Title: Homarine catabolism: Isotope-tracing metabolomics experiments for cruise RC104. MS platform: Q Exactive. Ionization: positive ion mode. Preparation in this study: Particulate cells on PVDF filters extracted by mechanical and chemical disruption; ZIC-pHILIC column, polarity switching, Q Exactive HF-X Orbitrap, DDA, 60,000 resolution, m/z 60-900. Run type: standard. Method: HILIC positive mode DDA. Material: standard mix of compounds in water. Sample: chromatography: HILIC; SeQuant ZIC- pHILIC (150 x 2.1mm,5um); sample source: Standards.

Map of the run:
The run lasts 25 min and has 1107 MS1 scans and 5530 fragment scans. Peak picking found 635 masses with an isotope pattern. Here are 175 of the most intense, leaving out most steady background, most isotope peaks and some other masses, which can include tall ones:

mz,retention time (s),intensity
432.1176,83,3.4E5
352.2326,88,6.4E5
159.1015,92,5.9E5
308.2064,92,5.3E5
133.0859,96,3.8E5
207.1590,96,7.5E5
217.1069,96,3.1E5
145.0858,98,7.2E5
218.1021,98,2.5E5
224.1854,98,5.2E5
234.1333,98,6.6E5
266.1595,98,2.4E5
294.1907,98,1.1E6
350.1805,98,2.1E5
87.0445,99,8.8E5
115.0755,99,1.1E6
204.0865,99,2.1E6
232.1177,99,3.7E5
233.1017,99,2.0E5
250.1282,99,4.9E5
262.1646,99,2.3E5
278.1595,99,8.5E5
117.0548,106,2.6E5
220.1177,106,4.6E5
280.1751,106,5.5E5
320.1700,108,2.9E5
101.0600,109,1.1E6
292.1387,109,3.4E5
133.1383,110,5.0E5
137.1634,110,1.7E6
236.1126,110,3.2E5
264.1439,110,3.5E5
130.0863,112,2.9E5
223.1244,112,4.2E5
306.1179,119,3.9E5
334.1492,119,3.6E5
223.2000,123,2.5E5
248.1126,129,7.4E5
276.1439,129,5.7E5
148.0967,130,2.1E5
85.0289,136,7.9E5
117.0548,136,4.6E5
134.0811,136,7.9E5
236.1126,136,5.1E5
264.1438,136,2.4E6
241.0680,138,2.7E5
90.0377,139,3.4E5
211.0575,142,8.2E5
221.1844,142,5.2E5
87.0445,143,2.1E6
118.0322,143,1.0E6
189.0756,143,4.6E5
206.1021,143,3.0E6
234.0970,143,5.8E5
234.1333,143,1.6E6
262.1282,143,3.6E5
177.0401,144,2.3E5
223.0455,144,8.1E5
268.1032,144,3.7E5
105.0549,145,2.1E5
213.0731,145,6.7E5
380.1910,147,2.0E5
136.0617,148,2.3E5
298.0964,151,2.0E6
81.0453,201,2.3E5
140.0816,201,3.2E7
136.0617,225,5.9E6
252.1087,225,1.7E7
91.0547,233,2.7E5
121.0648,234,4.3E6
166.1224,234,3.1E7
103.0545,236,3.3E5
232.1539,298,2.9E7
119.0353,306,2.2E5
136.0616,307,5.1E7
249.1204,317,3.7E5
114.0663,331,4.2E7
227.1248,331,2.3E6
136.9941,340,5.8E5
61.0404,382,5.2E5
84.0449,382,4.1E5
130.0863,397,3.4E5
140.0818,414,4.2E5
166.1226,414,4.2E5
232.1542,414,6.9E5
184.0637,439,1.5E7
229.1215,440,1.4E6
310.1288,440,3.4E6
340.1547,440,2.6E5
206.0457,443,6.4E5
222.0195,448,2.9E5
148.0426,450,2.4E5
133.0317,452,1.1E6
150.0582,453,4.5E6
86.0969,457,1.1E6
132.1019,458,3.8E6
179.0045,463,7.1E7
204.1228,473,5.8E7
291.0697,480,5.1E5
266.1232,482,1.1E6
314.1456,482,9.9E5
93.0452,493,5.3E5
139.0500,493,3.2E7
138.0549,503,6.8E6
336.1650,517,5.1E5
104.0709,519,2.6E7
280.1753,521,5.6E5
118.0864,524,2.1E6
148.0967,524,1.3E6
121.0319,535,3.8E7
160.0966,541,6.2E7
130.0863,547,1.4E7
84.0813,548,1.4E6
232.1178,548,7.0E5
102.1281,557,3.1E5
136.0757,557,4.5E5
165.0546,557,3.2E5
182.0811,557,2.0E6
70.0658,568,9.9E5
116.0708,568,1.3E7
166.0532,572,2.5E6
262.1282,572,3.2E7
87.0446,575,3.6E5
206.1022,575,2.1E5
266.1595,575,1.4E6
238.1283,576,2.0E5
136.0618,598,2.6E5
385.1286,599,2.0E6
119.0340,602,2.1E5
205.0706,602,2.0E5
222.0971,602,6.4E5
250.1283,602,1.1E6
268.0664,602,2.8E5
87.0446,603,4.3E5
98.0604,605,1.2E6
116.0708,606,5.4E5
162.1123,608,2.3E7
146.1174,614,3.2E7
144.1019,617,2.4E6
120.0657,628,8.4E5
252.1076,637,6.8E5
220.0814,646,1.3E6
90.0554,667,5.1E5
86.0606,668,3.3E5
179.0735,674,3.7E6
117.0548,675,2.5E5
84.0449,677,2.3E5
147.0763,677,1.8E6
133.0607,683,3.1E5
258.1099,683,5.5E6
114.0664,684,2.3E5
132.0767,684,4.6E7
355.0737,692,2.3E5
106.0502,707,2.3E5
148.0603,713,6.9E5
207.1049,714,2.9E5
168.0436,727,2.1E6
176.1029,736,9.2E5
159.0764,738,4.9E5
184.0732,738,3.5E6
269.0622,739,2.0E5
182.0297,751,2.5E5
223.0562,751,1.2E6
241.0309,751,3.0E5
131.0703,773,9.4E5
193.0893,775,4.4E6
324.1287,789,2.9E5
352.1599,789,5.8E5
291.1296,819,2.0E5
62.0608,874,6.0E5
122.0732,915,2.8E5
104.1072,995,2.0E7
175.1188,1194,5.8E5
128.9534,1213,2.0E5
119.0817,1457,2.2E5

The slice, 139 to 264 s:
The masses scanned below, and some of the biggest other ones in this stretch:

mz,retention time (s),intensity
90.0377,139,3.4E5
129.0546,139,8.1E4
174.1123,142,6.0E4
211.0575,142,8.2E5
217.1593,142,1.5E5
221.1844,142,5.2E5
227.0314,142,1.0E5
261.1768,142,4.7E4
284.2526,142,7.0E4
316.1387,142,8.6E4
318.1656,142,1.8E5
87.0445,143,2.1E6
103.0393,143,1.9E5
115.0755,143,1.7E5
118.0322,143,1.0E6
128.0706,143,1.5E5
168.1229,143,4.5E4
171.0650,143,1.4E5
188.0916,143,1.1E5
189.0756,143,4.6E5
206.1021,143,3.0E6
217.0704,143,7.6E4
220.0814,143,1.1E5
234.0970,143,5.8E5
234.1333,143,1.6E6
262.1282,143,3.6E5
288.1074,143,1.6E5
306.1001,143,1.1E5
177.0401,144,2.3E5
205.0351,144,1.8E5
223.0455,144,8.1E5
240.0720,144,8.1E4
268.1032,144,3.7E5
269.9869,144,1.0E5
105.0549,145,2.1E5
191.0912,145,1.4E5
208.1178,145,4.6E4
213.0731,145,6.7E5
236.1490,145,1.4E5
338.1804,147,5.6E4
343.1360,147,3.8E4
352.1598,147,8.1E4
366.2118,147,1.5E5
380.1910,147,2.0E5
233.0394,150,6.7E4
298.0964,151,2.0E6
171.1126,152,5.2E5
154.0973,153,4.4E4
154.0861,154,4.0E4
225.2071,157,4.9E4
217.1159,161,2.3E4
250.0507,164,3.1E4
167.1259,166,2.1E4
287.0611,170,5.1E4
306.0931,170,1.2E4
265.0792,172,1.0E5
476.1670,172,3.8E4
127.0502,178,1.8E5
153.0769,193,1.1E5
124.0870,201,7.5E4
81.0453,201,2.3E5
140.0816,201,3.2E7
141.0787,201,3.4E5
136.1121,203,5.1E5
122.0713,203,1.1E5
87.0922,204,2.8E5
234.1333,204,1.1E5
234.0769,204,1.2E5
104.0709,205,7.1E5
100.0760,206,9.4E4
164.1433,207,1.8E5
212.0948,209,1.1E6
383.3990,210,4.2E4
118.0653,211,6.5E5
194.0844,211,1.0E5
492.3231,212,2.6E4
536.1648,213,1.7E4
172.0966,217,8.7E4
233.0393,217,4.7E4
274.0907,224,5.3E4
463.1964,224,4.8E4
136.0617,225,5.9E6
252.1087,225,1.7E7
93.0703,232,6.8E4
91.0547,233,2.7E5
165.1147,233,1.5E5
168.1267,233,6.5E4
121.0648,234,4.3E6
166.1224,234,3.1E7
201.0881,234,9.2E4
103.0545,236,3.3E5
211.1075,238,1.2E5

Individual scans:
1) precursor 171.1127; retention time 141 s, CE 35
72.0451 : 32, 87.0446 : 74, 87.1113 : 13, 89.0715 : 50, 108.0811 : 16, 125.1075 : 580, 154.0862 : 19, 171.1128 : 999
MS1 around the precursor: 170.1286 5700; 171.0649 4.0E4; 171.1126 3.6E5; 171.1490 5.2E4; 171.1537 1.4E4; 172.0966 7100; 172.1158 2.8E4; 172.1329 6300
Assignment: The ion is C8H15N2O2+. Confidence 1.00. Likely class: Carboxylic acids and derivatives.
Annotated peaks:
72.0451 C3H6NO+
87.0446 C4H7O2+
89.0715 C3H9N2O+
125.1075 C7H13N2+
171.1128 precursor

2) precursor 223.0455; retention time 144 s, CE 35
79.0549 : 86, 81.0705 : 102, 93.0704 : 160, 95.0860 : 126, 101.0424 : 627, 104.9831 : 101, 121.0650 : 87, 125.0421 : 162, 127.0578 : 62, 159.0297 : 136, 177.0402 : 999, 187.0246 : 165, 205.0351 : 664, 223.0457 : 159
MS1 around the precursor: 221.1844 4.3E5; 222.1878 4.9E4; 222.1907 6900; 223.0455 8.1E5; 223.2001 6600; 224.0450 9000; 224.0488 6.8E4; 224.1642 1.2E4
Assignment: Likely formula C8H14O3S2 ([M+H]+, ion C8H15O3S2+). Confidence 0.97.
Chance of each structure for C8H14O3S2 [M+H]+:
O=C(O)C(O)CCCC1CCSS1 (in silico): 0.16
5-(1-oxodithiolan-3-yl)pentanoic acid, O=C(O)CCCCC1CC[S+]([O-])S1: 0.07
2-(dithiolan-4-yl)-2-hydroxypentanoic acid, CCCC(O)(C(=O)O)C1CSSC1: 0.03
5-(2-oxodithiolan-3-yl)pentanoic acid, O=C(O)CCCCC1CCS[S+]1[O-]: 0.03
5-(5-hydroxydithiolan-3-yl)pentanoic acid, O=C(O)CCCCC1CC(O)SS1: 0.03
not listed: 0.68
Annotated peaks:
79.0549 C6H7+
81.0705 C6H9+
93.0704 C7H9+
95.0860 C7H11+
101.0424 C5H9S+
104.9831 C3H5S2+
121.0650 C8H9O+
125.0421 C7H9S+
127.0578 C7H11S+
159.0297 C7H11S2+
177.0402 C7H13OS2+
187.0246 C8H11OS2+
205.0351 C8H13O2S2+
223.0457 precursor

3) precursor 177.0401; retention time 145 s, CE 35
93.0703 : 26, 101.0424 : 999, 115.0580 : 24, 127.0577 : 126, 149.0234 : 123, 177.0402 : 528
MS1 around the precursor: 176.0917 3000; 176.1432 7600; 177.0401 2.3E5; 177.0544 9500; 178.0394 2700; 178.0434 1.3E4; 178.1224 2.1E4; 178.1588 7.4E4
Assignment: Comes out with scan 2, which has this ion among its fragments, so it may be a piece broken off in the ion source. Going by this scan only: The ion is C7H13OS2+. May be an in-source fragment. Confidence 0.96.
Annotated peaks:
101.0424 C5H9S+
127.0577 C7H11S+
177.0402 precursor

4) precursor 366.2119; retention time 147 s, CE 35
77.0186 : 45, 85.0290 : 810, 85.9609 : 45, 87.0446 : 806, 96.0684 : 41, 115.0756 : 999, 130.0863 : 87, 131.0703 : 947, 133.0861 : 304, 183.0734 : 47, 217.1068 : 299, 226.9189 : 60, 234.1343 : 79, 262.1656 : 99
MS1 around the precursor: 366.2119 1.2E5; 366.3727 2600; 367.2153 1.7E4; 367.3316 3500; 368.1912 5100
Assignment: The ion is C16H32NO8+. Confidence 0.97.
Annotated peaks:
85.0290 C4H5O2+
87.0446 C4H7O2+
115.0756 C6H11O2+
131.0703 C6H11O3+
133.0861 C6H13O3+
217.1068 C10H17O5+
234.1343 C10H20NO5+
262.1656 C12H24NO5+

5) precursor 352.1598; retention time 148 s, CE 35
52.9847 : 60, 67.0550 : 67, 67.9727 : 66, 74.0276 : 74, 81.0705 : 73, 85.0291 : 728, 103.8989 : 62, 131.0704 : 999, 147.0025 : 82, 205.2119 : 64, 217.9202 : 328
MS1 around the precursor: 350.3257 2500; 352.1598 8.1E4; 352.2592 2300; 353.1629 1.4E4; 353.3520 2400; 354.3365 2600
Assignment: The ion is C14H26NO9+. This ion alone may not settle the call. Confidence 0.90.
Annotated peaks:
67.0550 C5H7+
81.0705 C6H9+
85.0291 C4H5O2+
131.0704 C6H11O3+

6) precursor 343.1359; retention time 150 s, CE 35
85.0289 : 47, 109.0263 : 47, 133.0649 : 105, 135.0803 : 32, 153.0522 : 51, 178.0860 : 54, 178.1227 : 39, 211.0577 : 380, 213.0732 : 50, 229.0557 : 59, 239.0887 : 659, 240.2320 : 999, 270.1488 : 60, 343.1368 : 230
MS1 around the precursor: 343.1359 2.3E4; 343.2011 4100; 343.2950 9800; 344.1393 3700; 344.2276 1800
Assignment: The ion is C14H24NaO8+. This ion alone may not settle the call.

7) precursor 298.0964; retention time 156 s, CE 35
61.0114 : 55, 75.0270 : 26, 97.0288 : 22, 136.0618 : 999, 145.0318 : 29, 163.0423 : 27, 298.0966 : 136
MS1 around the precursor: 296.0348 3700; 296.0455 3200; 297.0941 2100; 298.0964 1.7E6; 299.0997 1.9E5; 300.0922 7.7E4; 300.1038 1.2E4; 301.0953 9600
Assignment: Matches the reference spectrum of 5'-methylthioadenosine. Formula C11H15N5O3S, ion [M+H]+, structure CSCC1OC(n2cnc3c(N)ncnc32)C(O)C1O. Class: 5-deoxyribonucleosides.
Annotated peaks:
61.0114 C2H5S+
75.0270 C3H7S+
97.0288 C5H5O2+
136.0618 C5H6N5+ protonated adenine
145.0318 C6H9O2S+
163.0423 C6H11O3S+
298.0966 precursor

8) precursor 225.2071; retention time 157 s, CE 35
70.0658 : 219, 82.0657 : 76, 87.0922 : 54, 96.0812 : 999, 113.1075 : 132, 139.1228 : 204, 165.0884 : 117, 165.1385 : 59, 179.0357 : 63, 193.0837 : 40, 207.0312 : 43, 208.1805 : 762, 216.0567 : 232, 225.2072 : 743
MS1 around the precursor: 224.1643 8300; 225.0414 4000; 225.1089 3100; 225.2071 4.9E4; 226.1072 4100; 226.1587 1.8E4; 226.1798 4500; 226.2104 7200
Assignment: Likely formula C12H24N4 ([M+H]+, ion C12H25N4+). Confidence 0.90.
Chance of each structure for C12H24N4 [M+H]+:
CC1CC2NC(C)NC3NC(C)CC(N1)C23: 0.14
5,12-dimethyl-1,4,8,11-tetrazacyclotetradeca-4,11-diene, CC1=NCCNCCC(C)=NCCNCC1: 0.10
CC1CC2NC(C)CC3NC(C)CC(N1)N32: 0.04
not listed: 0.72
Annotated peaks:
70.0658 C4H8N+
82.0657 C5H8N+
87.0922 C4H11N2+
96.0812 C6H10N+
113.1075 C6H13N2+
139.1228 C8H15N2+
165.1385 C10H17N2+
208.1805 C12H22N3+
225.2072 precursor

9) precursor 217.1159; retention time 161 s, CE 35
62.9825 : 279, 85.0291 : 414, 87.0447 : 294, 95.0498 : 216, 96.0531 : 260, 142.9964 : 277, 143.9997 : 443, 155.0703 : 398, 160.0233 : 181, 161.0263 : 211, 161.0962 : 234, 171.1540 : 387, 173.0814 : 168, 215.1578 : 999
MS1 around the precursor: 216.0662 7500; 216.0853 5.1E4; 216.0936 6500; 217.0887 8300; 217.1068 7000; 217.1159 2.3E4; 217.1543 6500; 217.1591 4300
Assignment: No annotation. The spectrum may be mixed.

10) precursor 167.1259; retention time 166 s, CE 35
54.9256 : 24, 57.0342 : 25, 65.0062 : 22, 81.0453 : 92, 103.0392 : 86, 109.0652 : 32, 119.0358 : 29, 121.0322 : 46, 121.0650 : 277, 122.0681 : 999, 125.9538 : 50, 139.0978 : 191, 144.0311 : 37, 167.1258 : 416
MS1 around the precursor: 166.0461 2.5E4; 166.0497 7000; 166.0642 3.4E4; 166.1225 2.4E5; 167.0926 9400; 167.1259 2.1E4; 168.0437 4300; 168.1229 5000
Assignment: The ion is C10H16NO+. The selected precursor is its M+1 isotope peak. The spectrum may be mixed.

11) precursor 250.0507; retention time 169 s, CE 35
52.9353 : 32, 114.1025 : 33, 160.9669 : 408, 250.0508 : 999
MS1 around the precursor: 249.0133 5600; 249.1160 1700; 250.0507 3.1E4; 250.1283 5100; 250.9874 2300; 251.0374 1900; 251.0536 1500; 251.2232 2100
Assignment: The ion is C7H17KNO4S+. This ion alone may not settle the call. Confidence 0.98.
Annotated peaks:
160.9669 C3H6KO3S+
250.0508 precursor

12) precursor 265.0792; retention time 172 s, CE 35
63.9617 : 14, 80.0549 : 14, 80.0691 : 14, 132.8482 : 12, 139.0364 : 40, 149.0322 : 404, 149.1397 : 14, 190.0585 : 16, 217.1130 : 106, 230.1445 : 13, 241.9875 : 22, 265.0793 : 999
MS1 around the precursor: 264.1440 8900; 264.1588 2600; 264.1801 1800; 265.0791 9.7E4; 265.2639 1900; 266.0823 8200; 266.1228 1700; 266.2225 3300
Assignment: [M+Na]+ of C10H14N2O5; best candidate, uncertain: Thymidine, Cc1cn(C2CC(O)C(CO)O2)c(=O)[nH]c1=O. This scan alone may not settle the call. Confidence 0.53.
Chance of each structure for C10H14N2O5 [M+Na]+:
Thymidine, Cc1cn(C2CC(O)C(CO)O2)c(=O)[nH]c1=O: 0.53
not listed: 0.47
Annotated peaks:
139.0364 C5H8NaO3+
149.0322 C5H6N2NaO2+
265.0793 precursor

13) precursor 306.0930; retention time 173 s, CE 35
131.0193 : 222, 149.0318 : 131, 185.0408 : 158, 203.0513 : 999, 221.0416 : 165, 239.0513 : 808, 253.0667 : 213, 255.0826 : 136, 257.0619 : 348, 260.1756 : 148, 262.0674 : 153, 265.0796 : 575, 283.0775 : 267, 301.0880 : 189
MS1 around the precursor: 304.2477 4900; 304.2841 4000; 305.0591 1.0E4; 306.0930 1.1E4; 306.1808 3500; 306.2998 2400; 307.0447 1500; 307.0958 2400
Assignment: Formula candidates: C10H16N3O8+, score 0.51. If right, neutral C10H15N3O8, [M+H]+. Under C10H16N3O8+: assigned ions: 262.0674 C8H12N3O7+, 253.0667 C7H13N2O8+, 239.0513 C6H11N2O8+, 221.0416 C6H9N2O7+, 203.0513 C3H11N2O8+, 185.0408 C3H9N2O7+.

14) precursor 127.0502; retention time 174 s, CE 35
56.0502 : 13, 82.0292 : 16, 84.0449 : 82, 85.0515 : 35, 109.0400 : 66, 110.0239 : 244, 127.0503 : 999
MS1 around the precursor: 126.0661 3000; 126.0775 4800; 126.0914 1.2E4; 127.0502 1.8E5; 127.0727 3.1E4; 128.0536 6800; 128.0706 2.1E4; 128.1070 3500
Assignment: Thymine, C5H6N2O2, [M+H]+, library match (level 2). SMILES Cc1c[nH]c(=O)[nH]c1=O. Class: Diazines.
Annotated peaks:
56.0502 C3H6N+
82.0292 C4H4NO+
84.0449 C4H6NO+
109.0400 C5H5N2O+
110.0239 C5H4NO2+
127.0503 precursor

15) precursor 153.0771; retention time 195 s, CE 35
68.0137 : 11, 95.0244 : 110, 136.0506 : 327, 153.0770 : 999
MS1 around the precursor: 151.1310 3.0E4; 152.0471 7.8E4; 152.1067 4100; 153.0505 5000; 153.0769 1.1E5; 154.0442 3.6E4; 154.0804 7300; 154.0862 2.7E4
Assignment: The ion is C6H9N4O+. Confidence 0.99.
Chance of each structure for C6H8N4O [M+H]+:
4-amino-2-methylpyrimidine-5-carboxamide, Cc1ncc(C(N)=O)c(N)n1: 0.38
2-methyl-6-oxo-1H-pyrimidine-5-carboximidamide, Cc1ncc(C(=N)N)c(=O)[nH]1: 0.03
not listed: 0.59
Annotated peaks:
95.0244 C4H3N2O+
136.0506 C6H6N3O+
153.0770 precursor

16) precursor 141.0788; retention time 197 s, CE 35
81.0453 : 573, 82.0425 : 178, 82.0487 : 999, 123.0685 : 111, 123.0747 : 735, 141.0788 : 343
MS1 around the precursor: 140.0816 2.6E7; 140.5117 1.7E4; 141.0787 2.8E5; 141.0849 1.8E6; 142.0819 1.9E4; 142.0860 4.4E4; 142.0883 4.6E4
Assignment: By mass alone: 81.0453 C4H5N2+. The spectrum may be mixed.

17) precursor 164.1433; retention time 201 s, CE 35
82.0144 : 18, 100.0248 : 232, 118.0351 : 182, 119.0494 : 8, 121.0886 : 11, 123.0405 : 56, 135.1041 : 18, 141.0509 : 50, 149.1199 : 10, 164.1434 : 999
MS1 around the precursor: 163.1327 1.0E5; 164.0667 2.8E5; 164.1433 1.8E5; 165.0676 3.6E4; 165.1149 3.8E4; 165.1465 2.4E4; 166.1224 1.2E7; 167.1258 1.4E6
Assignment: Tentative composition C11H18N+. This spectrum alone may not be enough to confirm it. The spectrum may be mixed.

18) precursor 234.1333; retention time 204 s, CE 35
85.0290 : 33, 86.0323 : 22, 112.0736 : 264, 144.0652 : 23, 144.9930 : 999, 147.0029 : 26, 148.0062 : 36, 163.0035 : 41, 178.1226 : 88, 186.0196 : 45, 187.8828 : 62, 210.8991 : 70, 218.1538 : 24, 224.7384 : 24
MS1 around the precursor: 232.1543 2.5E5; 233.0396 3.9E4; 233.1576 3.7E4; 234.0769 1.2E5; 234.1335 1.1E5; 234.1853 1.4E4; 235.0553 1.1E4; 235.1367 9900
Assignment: The ion is C10H20NO5+. This ion alone may not settle the call. The spectrum may be mixed.

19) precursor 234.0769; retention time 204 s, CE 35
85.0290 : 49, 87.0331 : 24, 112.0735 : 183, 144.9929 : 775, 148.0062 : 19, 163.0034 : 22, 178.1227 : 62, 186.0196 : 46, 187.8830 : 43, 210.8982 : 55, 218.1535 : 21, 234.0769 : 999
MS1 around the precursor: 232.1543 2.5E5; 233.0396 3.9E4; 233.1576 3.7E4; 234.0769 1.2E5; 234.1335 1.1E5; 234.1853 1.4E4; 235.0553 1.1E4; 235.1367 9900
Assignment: [M+Na]+ of C7H17NO4S; best candidate, uncertain: C[N+](C)(CCO)CCCS(=O)(=O)[O-]. Confidence 0.54. Likely class: Organic sulfonic acids and derivatives. The spectrum may be mixed.
Chance of each structure for C7H17NO4S [M+Na]+:
C[N+](C)(CCO)CCCS(=O)(=O)[O-]: 0.54
not listed: 0.46
Annotated peaks:
85.0290 C4H5O2+
112.0735 C4H11NNaO+
144.9929 C3H6NaO3S+
234.0769 precursor

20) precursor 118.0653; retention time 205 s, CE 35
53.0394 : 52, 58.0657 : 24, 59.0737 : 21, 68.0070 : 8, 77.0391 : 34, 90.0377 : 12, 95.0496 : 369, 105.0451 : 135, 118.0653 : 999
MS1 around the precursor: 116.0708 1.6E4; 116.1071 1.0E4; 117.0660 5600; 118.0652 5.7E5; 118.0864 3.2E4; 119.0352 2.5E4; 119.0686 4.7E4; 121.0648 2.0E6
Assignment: Tentative composition C8H8N+.

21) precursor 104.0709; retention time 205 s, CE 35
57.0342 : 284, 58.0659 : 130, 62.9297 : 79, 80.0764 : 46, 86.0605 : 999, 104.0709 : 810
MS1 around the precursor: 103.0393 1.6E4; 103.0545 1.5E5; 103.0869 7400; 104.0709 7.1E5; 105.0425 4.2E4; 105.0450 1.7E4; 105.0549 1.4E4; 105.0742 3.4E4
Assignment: Likely 3-aminoisobutanoic acid, CC(CN)C(=O)O (C4H9NO2, [M+H]+). Confidence 0.80.
Chance of each structure for C4H9NO2 [M+H]+:
3-aminoisobutanoic acid, CC(CN)C(=O)O: 0.80
not listed: 0.20
Annotated peaks:
57.0342 C3H5O+
58.0659 C3H8N+
86.0605 C4H8NO+
104.0709 precursor

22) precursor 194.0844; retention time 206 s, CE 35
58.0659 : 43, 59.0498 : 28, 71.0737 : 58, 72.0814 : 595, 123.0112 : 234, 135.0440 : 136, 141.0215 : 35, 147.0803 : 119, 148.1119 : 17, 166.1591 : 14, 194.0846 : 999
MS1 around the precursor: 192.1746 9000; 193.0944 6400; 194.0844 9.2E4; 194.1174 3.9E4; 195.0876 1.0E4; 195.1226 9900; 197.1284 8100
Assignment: Tentative composition C7H16NO3S+. Confidence 0.77.
Annotated peaks:
58.0659 C3H8N+
59.0498 C3H7O+
72.0814 C4H10N+
123.0112 C3H7O3S+
194.0846 precursor

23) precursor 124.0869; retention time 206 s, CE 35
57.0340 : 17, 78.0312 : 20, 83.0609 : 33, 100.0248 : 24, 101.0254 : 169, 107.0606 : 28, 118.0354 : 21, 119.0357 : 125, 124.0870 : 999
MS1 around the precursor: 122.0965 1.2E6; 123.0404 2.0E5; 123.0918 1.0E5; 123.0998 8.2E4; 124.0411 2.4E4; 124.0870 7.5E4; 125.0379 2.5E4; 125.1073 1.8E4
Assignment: Precursor loses NH3 to 107.0606. By mass alone: 107.0606 C6H7N2+, 83.0609 C4H7N2+, 57.0340 C3H5O+.

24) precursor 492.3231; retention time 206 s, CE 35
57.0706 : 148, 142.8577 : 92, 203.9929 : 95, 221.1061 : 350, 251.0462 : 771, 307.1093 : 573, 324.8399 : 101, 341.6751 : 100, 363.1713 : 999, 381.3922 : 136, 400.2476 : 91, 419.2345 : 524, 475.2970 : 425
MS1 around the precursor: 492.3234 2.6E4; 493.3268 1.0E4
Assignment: Likely formula C28H43O4P ([M+NH4]+, ion C28H47NO4P+).

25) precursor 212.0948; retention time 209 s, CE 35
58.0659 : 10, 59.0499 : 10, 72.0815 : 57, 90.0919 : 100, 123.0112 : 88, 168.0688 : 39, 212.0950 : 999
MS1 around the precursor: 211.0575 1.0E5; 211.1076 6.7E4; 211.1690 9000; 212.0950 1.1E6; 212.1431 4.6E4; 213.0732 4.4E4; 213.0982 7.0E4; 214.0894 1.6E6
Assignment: The ion is C7H18NO4S+. Confidence 1.00. Likely class: Organic sulfonic acids and derivatives.
Annotated peaks:
58.0659 C3H8N+
59.0499 C3H7O+
72.0815 C4H10N+
90.0919 C4H12NO+
123.0112 C3H7O3S+
168.0688 C5H14NO3S+
212.0950 precursor

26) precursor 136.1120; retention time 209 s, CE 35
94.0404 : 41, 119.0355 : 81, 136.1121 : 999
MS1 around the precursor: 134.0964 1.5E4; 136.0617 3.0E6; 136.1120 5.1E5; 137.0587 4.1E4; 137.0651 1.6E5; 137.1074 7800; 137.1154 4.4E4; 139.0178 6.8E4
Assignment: Tentative composition C9H14N+. The spectrum may be mixed.

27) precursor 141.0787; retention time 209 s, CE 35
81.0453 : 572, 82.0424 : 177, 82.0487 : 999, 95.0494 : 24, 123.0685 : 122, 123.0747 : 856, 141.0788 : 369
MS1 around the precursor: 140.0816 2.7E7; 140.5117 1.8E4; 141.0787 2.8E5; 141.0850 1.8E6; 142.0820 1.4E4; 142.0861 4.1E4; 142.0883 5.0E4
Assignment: By mass alone: 81.0453 C4H5N2+. The spectrum may be mixed.

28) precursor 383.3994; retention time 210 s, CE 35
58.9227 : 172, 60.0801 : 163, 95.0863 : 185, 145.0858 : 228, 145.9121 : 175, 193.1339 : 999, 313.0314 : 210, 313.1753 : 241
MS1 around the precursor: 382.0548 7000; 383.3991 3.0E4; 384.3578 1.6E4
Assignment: By mass alone: 95.0863 C7H11+. Formula candidates: C24H51N2O+, score 0.38.

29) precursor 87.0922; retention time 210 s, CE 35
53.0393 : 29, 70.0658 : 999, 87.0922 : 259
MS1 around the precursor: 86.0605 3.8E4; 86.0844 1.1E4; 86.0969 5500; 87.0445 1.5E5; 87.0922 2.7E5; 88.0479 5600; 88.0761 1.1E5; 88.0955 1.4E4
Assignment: Likely formula C4H10N2 ([M+H]+, ion C4H11N2+). Confidence 0.85.
Chance of each structure for C4H10N2 [M+H]+:
2-methylprop-1-ene-1,1-diamine, CC(C)=C(N)N: 0.11
1-imino-2-methylpropan-2-amine, CC(C)(N)C=N: 0.04
but-3-ene-1,1-diamine, C=CCC(N)N: 0.04
2-(methylideneamino)propan-2-amine, C=NC(C)(C)N: 0.04
pyrrolidin-3-amine, NC1CCNC1: 0.03
not listed: 0.74
Annotated peaks:
70.0658 C4H8N+
87.0922 precursor

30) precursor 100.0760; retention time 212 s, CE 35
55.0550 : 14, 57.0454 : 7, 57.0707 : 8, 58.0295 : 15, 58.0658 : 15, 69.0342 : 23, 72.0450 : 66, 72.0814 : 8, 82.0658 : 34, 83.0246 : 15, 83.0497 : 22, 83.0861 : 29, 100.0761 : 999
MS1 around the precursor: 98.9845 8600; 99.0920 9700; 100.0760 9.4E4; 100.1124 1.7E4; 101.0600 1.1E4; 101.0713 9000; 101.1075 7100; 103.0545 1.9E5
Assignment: Likely formula C5H9NO ([M+H]+, ion C5H10NO+). Confidence 0.88.
Chance of each structure for C5H9NO [M+H]+:
Butyl isocyanate, CCCCN=C=O: 0.17
4-ethylazetidin-2-one, CCC1CC(=O)N1: 0.07
not listed: 0.76
Annotated peaks:
55.0550 C4H7+
57.0707 C4H9+
58.0295 C2H4NO+
58.0658 C3H8N+
69.0342 C4H5O+
72.0450 C3H6NO+
72.0814 C4H10N+
82.0658 C5H8N+
83.0497 C5H7O+
100.0761 precursor

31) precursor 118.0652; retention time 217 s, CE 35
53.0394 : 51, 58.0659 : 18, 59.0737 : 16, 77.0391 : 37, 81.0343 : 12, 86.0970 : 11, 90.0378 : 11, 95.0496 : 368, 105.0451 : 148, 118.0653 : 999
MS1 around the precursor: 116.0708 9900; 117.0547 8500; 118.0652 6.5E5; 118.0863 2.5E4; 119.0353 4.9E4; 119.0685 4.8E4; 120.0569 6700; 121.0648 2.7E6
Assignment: Tentative composition C8H8N+.

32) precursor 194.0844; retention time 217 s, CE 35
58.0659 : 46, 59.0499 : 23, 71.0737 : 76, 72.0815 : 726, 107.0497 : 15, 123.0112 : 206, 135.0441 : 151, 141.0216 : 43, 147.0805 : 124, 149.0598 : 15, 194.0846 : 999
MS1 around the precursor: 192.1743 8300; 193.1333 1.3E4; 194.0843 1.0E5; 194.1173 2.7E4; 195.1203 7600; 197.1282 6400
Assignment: Tentative composition C7H16NO3S+. Confidence 0.77.
Annotated peaks:
58.0659 C3H8N+
72.0815 C4H10N+
123.0112 C3H7O3S+
194.0846 precursor

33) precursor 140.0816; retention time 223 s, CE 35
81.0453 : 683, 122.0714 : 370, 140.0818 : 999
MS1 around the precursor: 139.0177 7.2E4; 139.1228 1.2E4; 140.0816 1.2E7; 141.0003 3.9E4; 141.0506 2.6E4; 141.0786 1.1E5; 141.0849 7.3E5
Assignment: Likely 4-Amino-5-hydroxymethyl-2-methylpyrimidine, Cc1ncc(CO)c(=N)[nH]1 (C6H9N3O, [M+H]+). Confidence 0.80. Likely class: Diazines.
Chance of each structure for C6H9N3O [M+H]+:
4-Amino-5-hydroxymethyl-2-methylpyrimidine, Cc1ncc(CO)c(=N)[nH]1: 0.80
not listed: 0.20
Annotated peaks:
81.0453 C4H5N2+
122.0714 C6H8N3+
140.0818 precursor

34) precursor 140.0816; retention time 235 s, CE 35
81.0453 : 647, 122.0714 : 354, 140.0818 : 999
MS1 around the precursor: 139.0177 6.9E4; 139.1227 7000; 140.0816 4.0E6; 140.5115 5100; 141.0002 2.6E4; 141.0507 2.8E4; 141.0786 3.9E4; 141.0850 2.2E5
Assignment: Likely 4-Amino-5-hydroxymethyl-2-methylpyrimidine, Cc1ncc(CO)c(=N)[nH]1 (C6H9N3O, [M+H]+). Confidence 0.80. Likely class: Diazines.
Chance of each structure for C6H9N3O [M+H]+:
4-Amino-5-hydroxymethyl-2-methylpyrimidine, Cc1ncc(CO)c(=N)[nH]1: 0.80
not listed: 0.20
Annotated peaks:
81.0453 C4H5N2+
122.0714 C6H8N3+
140.0818 precursor

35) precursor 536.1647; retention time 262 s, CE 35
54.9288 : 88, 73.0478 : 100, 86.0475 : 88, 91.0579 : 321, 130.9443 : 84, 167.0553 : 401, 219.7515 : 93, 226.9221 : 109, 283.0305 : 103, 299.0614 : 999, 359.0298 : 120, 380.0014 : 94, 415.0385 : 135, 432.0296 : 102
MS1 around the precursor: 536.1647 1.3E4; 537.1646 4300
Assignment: Likely siloxane background ion. Confidence 0.95.

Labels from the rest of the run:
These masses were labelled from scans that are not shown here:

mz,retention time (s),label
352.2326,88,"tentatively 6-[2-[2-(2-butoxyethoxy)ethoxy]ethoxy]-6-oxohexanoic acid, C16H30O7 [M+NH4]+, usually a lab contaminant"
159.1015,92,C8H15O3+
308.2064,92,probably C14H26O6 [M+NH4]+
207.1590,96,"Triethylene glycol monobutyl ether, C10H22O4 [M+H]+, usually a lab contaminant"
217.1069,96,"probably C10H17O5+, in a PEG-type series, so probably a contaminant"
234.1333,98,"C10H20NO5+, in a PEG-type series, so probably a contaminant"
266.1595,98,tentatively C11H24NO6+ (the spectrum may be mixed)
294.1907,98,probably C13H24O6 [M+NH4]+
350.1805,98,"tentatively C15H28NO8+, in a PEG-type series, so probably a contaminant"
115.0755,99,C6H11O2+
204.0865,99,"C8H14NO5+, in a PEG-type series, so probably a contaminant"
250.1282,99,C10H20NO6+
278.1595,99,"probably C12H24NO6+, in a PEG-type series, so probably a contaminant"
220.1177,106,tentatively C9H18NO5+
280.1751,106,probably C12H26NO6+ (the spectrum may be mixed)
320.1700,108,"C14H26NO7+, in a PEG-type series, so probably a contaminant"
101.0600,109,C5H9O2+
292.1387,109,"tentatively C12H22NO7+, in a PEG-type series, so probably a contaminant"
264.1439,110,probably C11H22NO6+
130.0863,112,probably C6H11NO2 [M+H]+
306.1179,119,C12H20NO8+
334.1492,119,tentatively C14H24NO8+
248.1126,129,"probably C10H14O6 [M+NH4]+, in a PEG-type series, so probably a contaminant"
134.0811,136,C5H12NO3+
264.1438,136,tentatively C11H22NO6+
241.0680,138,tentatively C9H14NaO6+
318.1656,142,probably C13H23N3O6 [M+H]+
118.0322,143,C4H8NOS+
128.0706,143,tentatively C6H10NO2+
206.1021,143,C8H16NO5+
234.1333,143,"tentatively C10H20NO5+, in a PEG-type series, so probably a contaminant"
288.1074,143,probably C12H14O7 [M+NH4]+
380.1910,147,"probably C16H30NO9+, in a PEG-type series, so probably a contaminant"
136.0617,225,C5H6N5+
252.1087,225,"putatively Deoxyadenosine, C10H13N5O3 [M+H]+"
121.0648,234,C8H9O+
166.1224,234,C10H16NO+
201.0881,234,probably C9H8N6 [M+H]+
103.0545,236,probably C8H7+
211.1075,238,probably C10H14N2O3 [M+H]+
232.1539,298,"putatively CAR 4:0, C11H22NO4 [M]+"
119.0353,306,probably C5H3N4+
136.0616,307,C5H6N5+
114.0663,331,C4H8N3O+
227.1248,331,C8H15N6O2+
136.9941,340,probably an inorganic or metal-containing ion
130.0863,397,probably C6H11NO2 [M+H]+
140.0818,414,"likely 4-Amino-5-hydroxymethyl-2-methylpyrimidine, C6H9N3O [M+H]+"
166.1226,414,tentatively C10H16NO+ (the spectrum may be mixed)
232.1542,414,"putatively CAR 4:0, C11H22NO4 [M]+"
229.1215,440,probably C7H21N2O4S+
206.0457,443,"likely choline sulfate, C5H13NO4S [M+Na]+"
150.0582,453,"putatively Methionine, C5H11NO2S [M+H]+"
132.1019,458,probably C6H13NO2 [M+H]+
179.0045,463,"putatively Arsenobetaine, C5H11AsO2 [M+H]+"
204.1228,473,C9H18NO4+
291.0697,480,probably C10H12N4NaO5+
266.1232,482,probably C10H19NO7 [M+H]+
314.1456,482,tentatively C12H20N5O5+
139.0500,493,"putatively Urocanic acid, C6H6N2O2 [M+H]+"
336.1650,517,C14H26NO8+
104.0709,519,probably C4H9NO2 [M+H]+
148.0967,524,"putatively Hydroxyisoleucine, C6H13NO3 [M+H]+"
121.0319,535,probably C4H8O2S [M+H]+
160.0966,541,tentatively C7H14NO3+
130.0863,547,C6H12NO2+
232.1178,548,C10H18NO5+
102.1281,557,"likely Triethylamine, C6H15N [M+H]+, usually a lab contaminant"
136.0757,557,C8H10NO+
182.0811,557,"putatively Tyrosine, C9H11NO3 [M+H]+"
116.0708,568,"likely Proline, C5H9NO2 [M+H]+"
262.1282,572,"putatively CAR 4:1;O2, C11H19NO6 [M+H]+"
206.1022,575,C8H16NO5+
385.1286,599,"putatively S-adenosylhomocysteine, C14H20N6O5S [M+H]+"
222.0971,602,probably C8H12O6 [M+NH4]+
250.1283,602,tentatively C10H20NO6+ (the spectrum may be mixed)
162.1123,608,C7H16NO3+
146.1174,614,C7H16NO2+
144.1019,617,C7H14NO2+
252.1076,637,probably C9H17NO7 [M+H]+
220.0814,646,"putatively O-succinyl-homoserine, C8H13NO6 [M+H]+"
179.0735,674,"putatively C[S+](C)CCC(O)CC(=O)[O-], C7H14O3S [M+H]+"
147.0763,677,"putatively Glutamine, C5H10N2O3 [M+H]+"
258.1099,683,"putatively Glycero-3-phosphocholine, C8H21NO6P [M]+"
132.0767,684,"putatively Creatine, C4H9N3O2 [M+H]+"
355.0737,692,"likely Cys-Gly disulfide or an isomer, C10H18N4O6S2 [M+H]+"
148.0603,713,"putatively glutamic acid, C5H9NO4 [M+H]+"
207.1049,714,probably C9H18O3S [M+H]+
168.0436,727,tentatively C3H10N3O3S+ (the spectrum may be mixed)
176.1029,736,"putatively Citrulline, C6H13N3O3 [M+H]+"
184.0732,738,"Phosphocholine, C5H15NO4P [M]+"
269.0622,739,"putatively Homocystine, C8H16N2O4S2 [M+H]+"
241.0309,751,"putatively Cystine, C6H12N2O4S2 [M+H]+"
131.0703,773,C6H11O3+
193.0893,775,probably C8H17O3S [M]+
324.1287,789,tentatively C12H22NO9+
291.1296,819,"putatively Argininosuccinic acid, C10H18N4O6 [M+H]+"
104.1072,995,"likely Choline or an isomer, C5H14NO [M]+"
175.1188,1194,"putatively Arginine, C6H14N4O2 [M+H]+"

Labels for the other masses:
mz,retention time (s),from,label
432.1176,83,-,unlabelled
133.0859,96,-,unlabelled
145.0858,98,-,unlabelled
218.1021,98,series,"likely a PEG-type polymer or detergent, one of a series 44.026 Da apart in neutral mass"
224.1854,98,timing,"probably [M+NH4]+ of the molecule that gives 207.1590 (Triethylene glycol monobutyl ether), usually a lab contaminant"
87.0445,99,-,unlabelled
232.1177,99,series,"likely a PEG-type polymer or detergent, one of a series 44.026 Da apart in neutral mass"
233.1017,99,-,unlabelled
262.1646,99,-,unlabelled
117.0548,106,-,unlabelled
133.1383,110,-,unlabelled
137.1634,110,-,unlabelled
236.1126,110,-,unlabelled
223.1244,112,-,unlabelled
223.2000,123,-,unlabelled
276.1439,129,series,"likely a PEG-type polymer or detergent, one of a series 44.026 Da apart in neutral mass"
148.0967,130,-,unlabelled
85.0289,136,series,"likely a PEG-type polymer or detergent, one of a series 44.026 Da apart in neutral mass"
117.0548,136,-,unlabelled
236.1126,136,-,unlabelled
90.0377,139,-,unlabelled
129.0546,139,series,"likely a PEG-type polymer or detergent, one of a series 44.026 Da apart in neutral mass"
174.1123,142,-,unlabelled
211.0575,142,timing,probably [M+Na]+ of the molecule that gives 206.1021 (C8H12O5)
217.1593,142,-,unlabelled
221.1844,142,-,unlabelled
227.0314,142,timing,probably [M+K]+ of the molecule that gives 206.1021 (C8H12O5)
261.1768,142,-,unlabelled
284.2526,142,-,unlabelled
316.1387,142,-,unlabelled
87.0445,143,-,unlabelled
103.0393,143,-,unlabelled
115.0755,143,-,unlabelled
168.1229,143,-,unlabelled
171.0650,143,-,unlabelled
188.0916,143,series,"likely a PEG-type polymer or detergent, one of a series 44.026 Da apart in neutral mass"
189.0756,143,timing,probably [M+H]+ of the molecule that gives 206.1021 (C8H12O5)
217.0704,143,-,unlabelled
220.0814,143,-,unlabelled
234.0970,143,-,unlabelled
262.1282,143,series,"likely a PEG-type polymer or detergent, one of a series 44.026 Da apart in neutral mass"
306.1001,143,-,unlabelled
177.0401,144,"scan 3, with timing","C7H13OS2+, probably an in-source fragment of the molecule that gives 223.0455 (C8H14O3S2)"
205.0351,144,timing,probably [M+H-H2O]+ of the molecule that gives 223.0455 (C8H14O3S2)
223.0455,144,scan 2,probably C8H14O3S2 [M+H]+
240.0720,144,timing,probably [M+NH4]+ of the molecule that gives 223.0455 (C8H14O3S2)
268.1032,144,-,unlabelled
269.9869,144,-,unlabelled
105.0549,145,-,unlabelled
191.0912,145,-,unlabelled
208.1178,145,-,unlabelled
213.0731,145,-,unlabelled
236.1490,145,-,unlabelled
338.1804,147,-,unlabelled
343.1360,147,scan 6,probably C14H24NaO8+
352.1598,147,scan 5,probably C14H26NO9+
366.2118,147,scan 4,"C16H32NO8+, in a PEG-type series, so probably a contaminant"
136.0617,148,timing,probably an in-source fragment of the molecule that gives 298.0964 (putatively 5'-methylthioadenosine)
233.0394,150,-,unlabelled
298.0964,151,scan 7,"putatively 5'-methylthioadenosine, C11H15N5O3S [M+H]+"
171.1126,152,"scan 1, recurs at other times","C8H15N2O2+ (perhaps background, or a peak's tail)"
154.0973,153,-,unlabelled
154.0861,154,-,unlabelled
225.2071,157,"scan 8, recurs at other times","probably C12H24N4 [M+H]+ (perhaps background, or a peak's tail)"
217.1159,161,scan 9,unlabelled
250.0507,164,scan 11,probably C7H17KNO4S+
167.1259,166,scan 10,perhaps an isotope peak of C10H16NO+
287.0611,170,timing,probably [M+2Na-H]+ of the molecule that gives 265.0792 (tentatively Thymidine)
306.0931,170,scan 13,unlabelled
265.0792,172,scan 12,"tentatively Thymidine, C10H14N2O5 [M+Na]+"
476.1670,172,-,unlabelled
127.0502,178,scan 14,"putatively Thymine, C5H6N2O2 [M+H]+"
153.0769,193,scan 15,C6H9N4O+
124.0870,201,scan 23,unlabelled
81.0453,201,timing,probably an in-source fragment of the molecule that gives 140.0816 (likely 4-Amino-5-hydroxymethyl-2-methylpyrimidine)
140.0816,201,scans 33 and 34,"likely 4-Amino-5-hydroxymethyl-2-methylpyrimidine, C6H9N3O [M+H]+"
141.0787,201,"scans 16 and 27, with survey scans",probably an isotope peak of 140.0816
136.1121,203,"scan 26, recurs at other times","tentatively C9H14N+ (the spectrum may be mixed) (perhaps background, or a peak's tail)"
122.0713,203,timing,probably [M+H-H2O]+ of the molecule that gives 140.0816 (likely 4-Amino-5-hydroxymethyl-2-methylpyrimidine)
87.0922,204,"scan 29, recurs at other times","probably C4H10N2 [M+H]+ (perhaps background, or a peak's tail)"
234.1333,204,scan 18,probably C10H20NO5+ (the spectrum may be mixed)
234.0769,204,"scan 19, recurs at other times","tentatively C[N+](C)(CCO)CCCS(=O)(=O)[O-], C7H17NO4S [M+Na]+ (the spectrum may be mixed), usually a lab contaminant (perhaps background, or a peak's tail)"
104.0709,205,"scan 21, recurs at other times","likely 3-aminoisobutanoic acid, C4H9NO2 [M+H]+ (perhaps background, or a peak's tail)"
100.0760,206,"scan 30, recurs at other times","probably C5H9NO [M+H]+ (perhaps background, or a peak's tail)"
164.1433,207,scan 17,tentatively C11H18N+ (the spectrum may be mixed)
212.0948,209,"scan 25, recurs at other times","C7H18NO4S+ (perhaps background, or a peak's tail)"
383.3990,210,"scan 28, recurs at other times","unlabelled (perhaps background, or a peak's tail)"
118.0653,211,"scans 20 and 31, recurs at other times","tentatively C8H8N+ (perhaps background, or a peak's tail)"
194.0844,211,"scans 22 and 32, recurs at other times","tentatively C7H16NO3S+ (perhaps background, or a peak's tail)"
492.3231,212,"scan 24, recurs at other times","probably C28H43O4P [M+NH4]+ (perhaps background, or a peak's tail)"
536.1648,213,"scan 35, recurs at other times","probably a siloxane background ion (perhaps background, or a peak's tail)"
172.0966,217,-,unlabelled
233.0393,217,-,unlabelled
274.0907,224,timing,probably [M+Na]+ of the molecule that gives 252.1087 (putatively Deoxyadenosine)
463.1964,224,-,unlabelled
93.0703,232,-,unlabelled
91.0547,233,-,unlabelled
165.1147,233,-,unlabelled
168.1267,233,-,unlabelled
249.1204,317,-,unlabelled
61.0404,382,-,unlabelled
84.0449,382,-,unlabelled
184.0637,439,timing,probably [M+H]+ of the molecule that gives 206.0457 (likely choline sulfate)
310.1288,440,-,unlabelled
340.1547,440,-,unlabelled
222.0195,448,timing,probably [M+K]+ of the molecule that gives 206.0457 (likely choline sulfate)
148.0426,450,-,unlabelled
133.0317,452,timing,probably [M+H-NH3]+ of the molecule that gives 150.0582 (putatively Methionine)
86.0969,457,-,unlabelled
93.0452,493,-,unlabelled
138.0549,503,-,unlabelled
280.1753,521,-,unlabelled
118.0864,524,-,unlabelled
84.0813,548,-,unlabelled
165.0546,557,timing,probably [M+H-NH3]+ of the molecule that gives 182.0811 (putatively Tyrosine)
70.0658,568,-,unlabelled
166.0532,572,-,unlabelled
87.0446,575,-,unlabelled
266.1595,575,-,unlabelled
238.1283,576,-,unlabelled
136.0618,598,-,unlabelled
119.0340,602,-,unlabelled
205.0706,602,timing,probably [M+H]+ of the molecule that gives 222.0971 (C8H12O6)
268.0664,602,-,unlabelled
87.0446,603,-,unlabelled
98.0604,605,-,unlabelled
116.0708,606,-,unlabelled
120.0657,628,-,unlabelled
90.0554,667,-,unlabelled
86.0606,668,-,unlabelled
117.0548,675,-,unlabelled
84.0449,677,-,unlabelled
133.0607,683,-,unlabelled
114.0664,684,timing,probably [M+H-H2O]+ of the molecule that gives 132.0767 (putatively Creatine)
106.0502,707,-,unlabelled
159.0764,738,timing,probably [M+H-NH3]+ of the molecule that gives 176.1029 (putatively Citrulline)
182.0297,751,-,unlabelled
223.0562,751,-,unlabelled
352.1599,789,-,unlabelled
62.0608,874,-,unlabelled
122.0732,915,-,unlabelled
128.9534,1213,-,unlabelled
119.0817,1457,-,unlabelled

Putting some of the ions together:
- At 96 s, 2 masses probably come from one molecule, Triethylene glycol monobutyl ether (C10H22O4), usually a lab contaminant: 207.1590 [M+H]+ and 224.1854 [M+NH4]+.
- At 143 s, 4 masses probably come from one molecule, C8H12O5: 206.1021 [M+NH4]+, 189.0756 [M+H]+, 211.0575 [M+Na]+ and 227.0314 [M+K]+.
- At 144 s, 4 masses probably come from one molecule, C8H14O3S2: 223.0455 [M+H]+, 240.0720 [M+NH4]+, 205.0351 [M+H-H2O]+ and 177.0401 fragment.
- At 151 s, 2 masses probably come from one molecule, putatively 5'-methylthioadenosine (C11H15N5O3S): 298.0964 [M+H]+ and 136.0617 fragment.
- At 172 s, 2 masses probably come from one molecule, tentatively Thymidine (C10H14N2O5): 265.0792 [M+Na]+ and 287.0611 [M+2Na-H]+.
- At 201 s, 3 masses probably come from one molecule, likely 4-Amino-5-hydroxymethyl-2-methylpyrimidine (C6H9N3O): 140.0816 [M+H]+, 122.0713 [M+H-H2O]+ and 81.0453 fragment.
- At 225 s, 2 masses probably come from one molecule, putatively Deoxyadenosine (C10H13N5O3): 252.1087 [M+H]+ and 274.0907 [M+Na]+.
- At 443 s, 3 masses probably come from one molecule, likely choline sulfate (C5H13NO4S): 206.0457 [M+Na]+, 184.0637 [M+H]+ and 222.0195 [M+K]+.
- At 453 s, 2 masses probably come from one molecule, putatively Methionine (C5H11NO2S): 150.0582 [M+H]+ and 133.0317 [M+H-NH3]+.
- At 557 s, 2 masses probably come from one molecule, putatively Tyrosine (C9H11NO3): 182.0811 [M+H]+ and 165.0546 [M+H-NH3]+.
- At 602 s, 2 masses probably come from one molecule, C8H12O6: 222.0971 [M+NH4]+ and 205.0706 [M+H]+.
- At 684 s, 2 masses probably come from one molecule, putatively Creatine (C4H9N3O2): 132.0767 [M+H]+ and 114.0664 [M+H-H2O]+.
- At 736 s, 2 masses probably come from one molecule, putatively Citrulline (C6H13N3O3): 176.1029 [M+H]+ and 159.0764 [M+H-NH3]+.